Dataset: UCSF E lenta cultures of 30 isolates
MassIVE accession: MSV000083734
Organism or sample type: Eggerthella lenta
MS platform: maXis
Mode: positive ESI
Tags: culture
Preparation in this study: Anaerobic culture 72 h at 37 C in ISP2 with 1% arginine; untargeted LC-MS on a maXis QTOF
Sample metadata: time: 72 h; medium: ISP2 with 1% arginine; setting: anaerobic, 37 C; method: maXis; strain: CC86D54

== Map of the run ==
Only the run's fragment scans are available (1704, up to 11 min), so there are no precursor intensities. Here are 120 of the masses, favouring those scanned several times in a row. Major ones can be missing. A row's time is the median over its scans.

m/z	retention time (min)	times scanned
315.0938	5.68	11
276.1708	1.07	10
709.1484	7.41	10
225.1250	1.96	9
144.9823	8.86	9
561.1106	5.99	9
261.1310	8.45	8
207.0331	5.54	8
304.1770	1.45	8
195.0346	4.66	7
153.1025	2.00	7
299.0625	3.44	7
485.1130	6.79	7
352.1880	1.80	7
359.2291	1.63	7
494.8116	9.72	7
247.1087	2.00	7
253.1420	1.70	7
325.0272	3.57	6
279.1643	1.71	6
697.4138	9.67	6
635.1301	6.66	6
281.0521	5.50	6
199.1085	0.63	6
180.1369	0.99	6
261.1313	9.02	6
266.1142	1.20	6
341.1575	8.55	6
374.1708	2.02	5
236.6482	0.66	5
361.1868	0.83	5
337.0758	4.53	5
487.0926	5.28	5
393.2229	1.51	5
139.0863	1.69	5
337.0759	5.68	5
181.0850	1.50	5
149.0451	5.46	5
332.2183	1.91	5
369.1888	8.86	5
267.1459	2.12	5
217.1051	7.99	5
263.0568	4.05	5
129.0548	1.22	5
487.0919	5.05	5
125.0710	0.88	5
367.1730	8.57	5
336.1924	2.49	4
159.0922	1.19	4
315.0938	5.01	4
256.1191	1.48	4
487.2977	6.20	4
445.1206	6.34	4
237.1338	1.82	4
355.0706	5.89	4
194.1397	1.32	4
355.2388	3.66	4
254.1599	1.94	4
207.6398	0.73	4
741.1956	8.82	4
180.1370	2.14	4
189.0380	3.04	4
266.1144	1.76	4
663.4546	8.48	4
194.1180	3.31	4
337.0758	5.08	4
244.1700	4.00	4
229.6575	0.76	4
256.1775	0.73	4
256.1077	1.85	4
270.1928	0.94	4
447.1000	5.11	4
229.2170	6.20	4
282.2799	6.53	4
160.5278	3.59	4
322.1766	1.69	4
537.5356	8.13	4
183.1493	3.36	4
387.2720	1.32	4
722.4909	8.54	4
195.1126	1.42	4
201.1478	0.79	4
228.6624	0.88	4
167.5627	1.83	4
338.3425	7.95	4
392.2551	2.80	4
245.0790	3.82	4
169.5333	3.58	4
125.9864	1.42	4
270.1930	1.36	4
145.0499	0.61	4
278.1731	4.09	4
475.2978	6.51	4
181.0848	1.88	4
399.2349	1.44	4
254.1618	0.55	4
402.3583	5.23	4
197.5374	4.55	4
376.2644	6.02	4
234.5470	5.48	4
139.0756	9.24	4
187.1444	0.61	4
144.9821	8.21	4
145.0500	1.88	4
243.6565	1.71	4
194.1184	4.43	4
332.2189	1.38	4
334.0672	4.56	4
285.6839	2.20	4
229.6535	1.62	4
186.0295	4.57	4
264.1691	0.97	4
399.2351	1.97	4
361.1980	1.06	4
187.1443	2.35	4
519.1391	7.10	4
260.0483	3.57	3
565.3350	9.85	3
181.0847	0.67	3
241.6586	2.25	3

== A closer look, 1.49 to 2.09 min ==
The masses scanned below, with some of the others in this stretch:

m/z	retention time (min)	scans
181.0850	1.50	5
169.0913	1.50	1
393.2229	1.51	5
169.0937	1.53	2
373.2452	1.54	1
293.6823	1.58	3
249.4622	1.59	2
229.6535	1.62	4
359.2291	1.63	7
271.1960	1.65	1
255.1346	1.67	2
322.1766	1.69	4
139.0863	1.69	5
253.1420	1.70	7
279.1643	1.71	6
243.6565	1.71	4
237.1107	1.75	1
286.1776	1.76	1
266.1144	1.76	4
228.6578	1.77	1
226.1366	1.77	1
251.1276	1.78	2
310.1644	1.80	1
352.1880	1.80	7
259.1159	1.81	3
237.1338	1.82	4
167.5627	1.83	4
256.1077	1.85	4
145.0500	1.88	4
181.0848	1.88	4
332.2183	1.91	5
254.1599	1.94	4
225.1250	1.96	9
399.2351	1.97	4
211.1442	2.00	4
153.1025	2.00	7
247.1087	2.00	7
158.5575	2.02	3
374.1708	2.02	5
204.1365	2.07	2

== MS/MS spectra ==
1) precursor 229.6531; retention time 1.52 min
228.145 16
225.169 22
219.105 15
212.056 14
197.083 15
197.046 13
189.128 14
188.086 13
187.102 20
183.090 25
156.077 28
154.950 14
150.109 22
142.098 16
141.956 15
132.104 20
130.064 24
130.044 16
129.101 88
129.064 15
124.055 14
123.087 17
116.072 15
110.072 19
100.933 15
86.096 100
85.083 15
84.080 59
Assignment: No confident match or formula.

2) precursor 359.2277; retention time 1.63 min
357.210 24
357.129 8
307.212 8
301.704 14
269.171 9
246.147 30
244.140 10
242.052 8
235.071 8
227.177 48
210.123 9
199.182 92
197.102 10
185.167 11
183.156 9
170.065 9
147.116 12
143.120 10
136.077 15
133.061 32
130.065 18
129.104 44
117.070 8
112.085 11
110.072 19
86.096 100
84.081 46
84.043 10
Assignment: Ion C16H31N4O5+, likely [M+H]+ of C16H30N4O5; structure open. Likely class: Polypeptides. This scan alone may not settle the call.
Possible structures for C16H30N4O5 [M+H]+ (probability): 0.05 Ile-Leu-Asn, CCC(C)C(N)C(=O)NC(CC(C)C)C(=O)NC(CC(N)=O)C(=O)O; 0.04 Leu-Ile-Asn, CCC(C)C(NC(=O)C(N)CC(C)C)C(=O)NC(CC(N)=O)C(=O)O; 0.04 Leu-Leu-Asn, CC(C)CC(N)C(=O)NC(CC(C)C)C(=O)NC(CC(N)=O)C(=O)O; 0.03 Ile-Ile-Asn, CCC(C)C(N)C(=O)NC(C(=O)NC(CC(N)=O)C(=O)O)C(C)CC; 0.84 none of these
Peak formulas, by exact mass: 227.177 C12H23N2O2+ loss of C4H8N2O3; 199.182 C11H23N2O+ loss of C5H8N2O4; 147.116 C11H15+; 136.077 C8H10NO+; 133.061 C4H9N2O3+; 130.065 C9H8N+; 117.070 C9H9+; 110.072 C5H8N3+; 86.096 C5H12N+; 84.081 C5H10N+

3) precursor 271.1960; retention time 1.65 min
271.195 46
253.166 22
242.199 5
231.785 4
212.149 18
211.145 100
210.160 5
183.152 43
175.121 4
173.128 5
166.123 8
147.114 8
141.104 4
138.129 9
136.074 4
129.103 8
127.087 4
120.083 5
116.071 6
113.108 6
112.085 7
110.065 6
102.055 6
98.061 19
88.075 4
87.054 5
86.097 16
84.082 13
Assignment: Ion formula probably C12H24N5O2+. The selected precursor is its M+1 isotope peak.

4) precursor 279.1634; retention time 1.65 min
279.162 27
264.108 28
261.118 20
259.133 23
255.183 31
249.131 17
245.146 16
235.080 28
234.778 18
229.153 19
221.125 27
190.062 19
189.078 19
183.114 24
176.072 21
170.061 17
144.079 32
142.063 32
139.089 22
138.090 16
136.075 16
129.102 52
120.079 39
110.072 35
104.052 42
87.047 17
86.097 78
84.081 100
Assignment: Small ions: 86.097 C5H12N+, 84.081 C5H10N+.

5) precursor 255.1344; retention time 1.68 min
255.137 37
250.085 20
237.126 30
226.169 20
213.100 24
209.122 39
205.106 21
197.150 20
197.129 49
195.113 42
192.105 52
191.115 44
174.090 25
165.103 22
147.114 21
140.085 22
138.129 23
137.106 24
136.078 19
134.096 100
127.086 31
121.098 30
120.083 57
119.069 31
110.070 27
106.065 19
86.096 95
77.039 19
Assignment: Ion formula probably C12H19N2O4+.

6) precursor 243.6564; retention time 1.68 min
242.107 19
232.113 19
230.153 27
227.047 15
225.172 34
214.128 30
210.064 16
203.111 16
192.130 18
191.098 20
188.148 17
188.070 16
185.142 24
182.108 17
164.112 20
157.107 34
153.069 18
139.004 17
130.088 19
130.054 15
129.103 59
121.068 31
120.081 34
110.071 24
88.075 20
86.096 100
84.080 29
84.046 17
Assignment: No confident match or formula.

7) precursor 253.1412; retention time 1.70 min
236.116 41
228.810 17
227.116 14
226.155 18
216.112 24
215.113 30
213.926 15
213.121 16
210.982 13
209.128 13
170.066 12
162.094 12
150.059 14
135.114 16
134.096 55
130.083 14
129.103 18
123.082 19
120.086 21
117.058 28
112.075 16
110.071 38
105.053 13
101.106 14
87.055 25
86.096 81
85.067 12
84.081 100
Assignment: Small ions: 134.096 C9H12N+, 129.103 C6H13N2O+, 87.055 C3H7N2O+, 86.096 C5H12N+, 84.081 C5H10N+. Formula candidates: C10H17N6O2+ 0.15.

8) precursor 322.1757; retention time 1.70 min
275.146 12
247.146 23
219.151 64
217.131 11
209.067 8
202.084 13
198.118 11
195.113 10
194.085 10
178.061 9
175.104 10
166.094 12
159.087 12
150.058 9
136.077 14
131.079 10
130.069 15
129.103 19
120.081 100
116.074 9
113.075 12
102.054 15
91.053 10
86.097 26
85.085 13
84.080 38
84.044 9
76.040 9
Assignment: Ion C16H24N3O4+, likely [M+H]+ of C16H23N3O4; structure open. This scan alone may not settle the call.
Possible structures for C16H23N3O4 [M+H]+ (probability): 0.13 Phe-Val-Gly, CC(C)C(NC(=O)C(N)Cc1ccccc1)C(=O)NCC(=O)O; 0.07 Phe-Gly-Val, CC(C)C(NC(=O)CNC(=O)C(N)Cc1ccccc1)C(=O)O; 0.04 Val-Phe-Gly, CC(C)C(N)C(=O)NC(Cc1ccccc1)C(=O)NCC(=O)O; 0.76 none of these
Peak formulas, by exact mass: 247.146 C14H19N2O2+ loss of C2H5NO2; 219.151 C13H19N2O+ loss of C3H5NO3; 202.084 C7H12N3O4+ loss of C9H12; 195.113 C10H15N2O2+ loss of C6H9NO2; 194.085 C13H10N2+•; 178.061 C8H8N3O2+ loss of C8H16O2; 136.077 C8H10NO+ loss of C8H14N2O3; 129.103 C6H13N2O+ loss of C10H11NO3; 120.081 C8H10N+; 86.097 C5H12N+; 84.080 C5H10N+; 84.044 C4H6NO+; 76.040 C2H6NO2+

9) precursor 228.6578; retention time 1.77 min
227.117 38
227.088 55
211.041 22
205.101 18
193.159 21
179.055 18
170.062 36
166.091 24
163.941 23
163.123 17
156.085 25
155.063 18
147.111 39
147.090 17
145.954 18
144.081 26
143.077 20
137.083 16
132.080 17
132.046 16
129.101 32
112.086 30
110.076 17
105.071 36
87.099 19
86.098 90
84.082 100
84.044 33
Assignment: Unassigned.

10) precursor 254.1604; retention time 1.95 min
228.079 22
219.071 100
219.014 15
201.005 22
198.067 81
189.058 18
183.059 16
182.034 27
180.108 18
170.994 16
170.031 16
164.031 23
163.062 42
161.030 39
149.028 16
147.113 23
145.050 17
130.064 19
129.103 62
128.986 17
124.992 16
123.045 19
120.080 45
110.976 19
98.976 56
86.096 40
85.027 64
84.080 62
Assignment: Ion formula C10H24NO6+; adduct and structure open. Another ion of the same compound would help confirm this. Some main peaks are unassigned, so the spectrum may be mixed.

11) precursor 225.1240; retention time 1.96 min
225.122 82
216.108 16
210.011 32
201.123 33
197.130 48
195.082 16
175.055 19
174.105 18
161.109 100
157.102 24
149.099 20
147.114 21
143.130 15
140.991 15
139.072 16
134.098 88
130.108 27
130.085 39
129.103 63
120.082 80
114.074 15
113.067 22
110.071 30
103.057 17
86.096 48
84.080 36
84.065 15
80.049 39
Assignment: Ion formula probably C11H17N2O3+.

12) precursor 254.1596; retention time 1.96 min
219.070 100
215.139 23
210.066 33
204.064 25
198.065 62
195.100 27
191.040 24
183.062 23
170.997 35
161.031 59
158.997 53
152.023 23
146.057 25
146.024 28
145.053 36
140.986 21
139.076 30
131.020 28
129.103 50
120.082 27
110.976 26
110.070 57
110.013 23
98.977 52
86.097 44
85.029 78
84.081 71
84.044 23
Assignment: Ion formula probably C10H24NO6+. Another ion of the same compound would help confirm this. Some main peaks are unassigned, so the spectrum may be mixed.

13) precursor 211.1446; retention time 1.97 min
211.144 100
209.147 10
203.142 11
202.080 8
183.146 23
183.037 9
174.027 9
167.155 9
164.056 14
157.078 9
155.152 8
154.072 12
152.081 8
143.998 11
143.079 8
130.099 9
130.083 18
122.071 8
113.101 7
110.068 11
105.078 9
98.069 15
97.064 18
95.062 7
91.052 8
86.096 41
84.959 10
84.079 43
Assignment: Ion formula probably C11H19N2O2+.

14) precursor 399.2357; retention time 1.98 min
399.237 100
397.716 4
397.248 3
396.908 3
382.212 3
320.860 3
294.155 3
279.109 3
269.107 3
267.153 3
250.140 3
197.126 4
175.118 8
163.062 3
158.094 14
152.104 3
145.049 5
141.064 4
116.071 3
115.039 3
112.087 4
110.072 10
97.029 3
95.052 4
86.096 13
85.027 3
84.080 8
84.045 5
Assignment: [M+H]+ of C17H30N6O5; a weak lead is Pyroglutamylisoleucylarginine, CCC(C)C(NC(=O)C1CCC(=O)N1)C(=O)NC(CCCN=C(N)N)C(=O)O or something close to it.
Possible structures for C17H30N6O5 [M+H]+ (probability): 0.15 Pyroglutamylisoleucylarginine, CCC(C)C(NC(=O)C1CCC(=O)N1)C(=O)NC(CCCN=C(N)N)C(=O)O; 0.12 CC(C)CC(NC(=O)C1CCC(=O)N1)C(=O)NC(CCCN=C(N)N)C(=O)O; 0.73 none of these
Peak formulas, by exact mass: 399.237 C17H31N6O5+ precursor; 294.155 C13H20N5O3+ loss of C4H11NO2; 250.140 C9H20N3O5+ loss of C8H11N3; 197.126 C5H17N4O4+; 163.062 C7H7N4O+; 152.104 C4H14N3O3+; 116.071 C5H10NO2+; 115.039 C5H7O3+; 112.087 C5H10N3+; 110.072 C5H8N3+; 97.029 C5H5O2+; 86.096 C5H12N+; 84.045 C4H6NO+

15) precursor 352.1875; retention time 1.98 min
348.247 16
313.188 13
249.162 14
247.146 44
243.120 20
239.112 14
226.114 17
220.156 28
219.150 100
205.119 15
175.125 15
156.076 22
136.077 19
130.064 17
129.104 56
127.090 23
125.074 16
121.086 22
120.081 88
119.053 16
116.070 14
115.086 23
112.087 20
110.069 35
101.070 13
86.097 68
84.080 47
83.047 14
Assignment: Ion formula probably C17H26N3O5+.

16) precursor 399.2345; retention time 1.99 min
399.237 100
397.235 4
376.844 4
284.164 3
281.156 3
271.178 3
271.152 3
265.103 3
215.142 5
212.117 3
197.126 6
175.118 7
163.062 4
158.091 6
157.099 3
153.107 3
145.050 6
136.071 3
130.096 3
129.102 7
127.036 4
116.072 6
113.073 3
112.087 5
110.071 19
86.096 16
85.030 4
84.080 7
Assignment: Ion formula probably C17H31N6O5+.
Peak formulas, by exact mass: 281.156 C8H21N6O5+ loss of C9H10; 271.178 C12H23N4O3+ loss of C5H8N2O2; 271.152 C10H19N6O3+ loss of C7H12O2; 215.142 C13H17N3+•; 212.117 C13H14N3+; 197.126 C5H17N4O4+; 163.062 C7H7N4O+; 129.102 C6H13N2O+; 112.087 C5H10N3+; 110.071 C5H8N3+; 86.096 C5H12N+

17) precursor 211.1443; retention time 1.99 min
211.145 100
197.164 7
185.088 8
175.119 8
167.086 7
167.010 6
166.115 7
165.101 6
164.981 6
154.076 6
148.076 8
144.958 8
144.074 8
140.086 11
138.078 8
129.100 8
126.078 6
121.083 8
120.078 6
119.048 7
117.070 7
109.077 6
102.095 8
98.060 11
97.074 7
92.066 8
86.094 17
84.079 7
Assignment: Ion formula C11H19N2O2+; adduct and structure open. This scan alone may not settle the call.

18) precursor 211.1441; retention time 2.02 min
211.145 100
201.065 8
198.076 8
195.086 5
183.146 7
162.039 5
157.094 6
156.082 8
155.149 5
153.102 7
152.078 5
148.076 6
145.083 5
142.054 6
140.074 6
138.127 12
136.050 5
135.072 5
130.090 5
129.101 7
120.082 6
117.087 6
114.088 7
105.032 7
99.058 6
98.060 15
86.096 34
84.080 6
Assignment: Ion formula probably C11H19N2O2+.

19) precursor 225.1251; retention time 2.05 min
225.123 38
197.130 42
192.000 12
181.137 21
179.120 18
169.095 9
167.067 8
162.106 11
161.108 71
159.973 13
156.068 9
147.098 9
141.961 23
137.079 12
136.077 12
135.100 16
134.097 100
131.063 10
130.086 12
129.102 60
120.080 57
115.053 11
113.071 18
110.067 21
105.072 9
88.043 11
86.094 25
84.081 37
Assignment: Ion formula probably C11H17N2O3+.
Peak formulas, by exact mass: 225.123 C11H17N2O3+ precursor; 197.130 C10H17N2O2+ loss of CO; 161.108 C10H13N2+ loss of CH2O2 + H2O; 136.077 C8H10NO+ loss of C3H7NO2; 134.097 C9H12N+ loss of C2H5NO3; 130.086 C6H12NO2+ loss of C5H5NO; 129.102 C6H13N2O+ loss of C5H4O2; 120.080 C8H10N+ loss of C3H7NO3; 113.071 C5H9N2O+ loss of C6H8O2; 84.081 C5H10N+ loss of C6H7NO3

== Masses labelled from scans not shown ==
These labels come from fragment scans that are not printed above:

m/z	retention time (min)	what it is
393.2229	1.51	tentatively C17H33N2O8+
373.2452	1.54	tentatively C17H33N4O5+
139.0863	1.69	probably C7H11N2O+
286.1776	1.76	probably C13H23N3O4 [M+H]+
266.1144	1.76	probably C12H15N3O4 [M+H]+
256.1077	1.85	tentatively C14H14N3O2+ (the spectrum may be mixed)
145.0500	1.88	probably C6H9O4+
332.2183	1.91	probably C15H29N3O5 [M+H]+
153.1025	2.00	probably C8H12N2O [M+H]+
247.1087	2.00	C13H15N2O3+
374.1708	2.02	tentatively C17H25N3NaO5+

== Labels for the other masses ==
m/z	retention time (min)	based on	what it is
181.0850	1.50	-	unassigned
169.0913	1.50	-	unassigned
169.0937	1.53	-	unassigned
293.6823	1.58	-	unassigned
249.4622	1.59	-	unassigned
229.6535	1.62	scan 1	unassigned
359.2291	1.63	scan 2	probably C16H30N4O5 [M+H]+
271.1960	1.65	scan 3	perhaps an isotope peak of C12H24N5O2+
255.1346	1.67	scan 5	tentatively C12H19N2O4+
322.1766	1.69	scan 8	probably C16H23N3O4 [M+H]+
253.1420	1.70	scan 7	unassigned
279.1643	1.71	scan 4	unassigned
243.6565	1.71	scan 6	unassigned
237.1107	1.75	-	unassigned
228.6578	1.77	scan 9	unassigned
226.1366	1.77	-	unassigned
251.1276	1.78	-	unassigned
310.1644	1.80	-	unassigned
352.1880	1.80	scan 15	tentatively C17H26N3O5+
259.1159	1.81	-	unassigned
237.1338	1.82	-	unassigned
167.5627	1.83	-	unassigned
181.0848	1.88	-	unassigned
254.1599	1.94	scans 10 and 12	probably C10H24NO6+ (the spectrum may be mixed)
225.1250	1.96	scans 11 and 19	tentatively C11H17N2O3+
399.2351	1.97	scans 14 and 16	tentatively Pyroglutamylisoleucylarginine or an isomer, C17H30N6O5 [M+H]+
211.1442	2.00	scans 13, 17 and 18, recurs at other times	tentatively C11H19N2O2+ (perhaps background, or a peak's tail)
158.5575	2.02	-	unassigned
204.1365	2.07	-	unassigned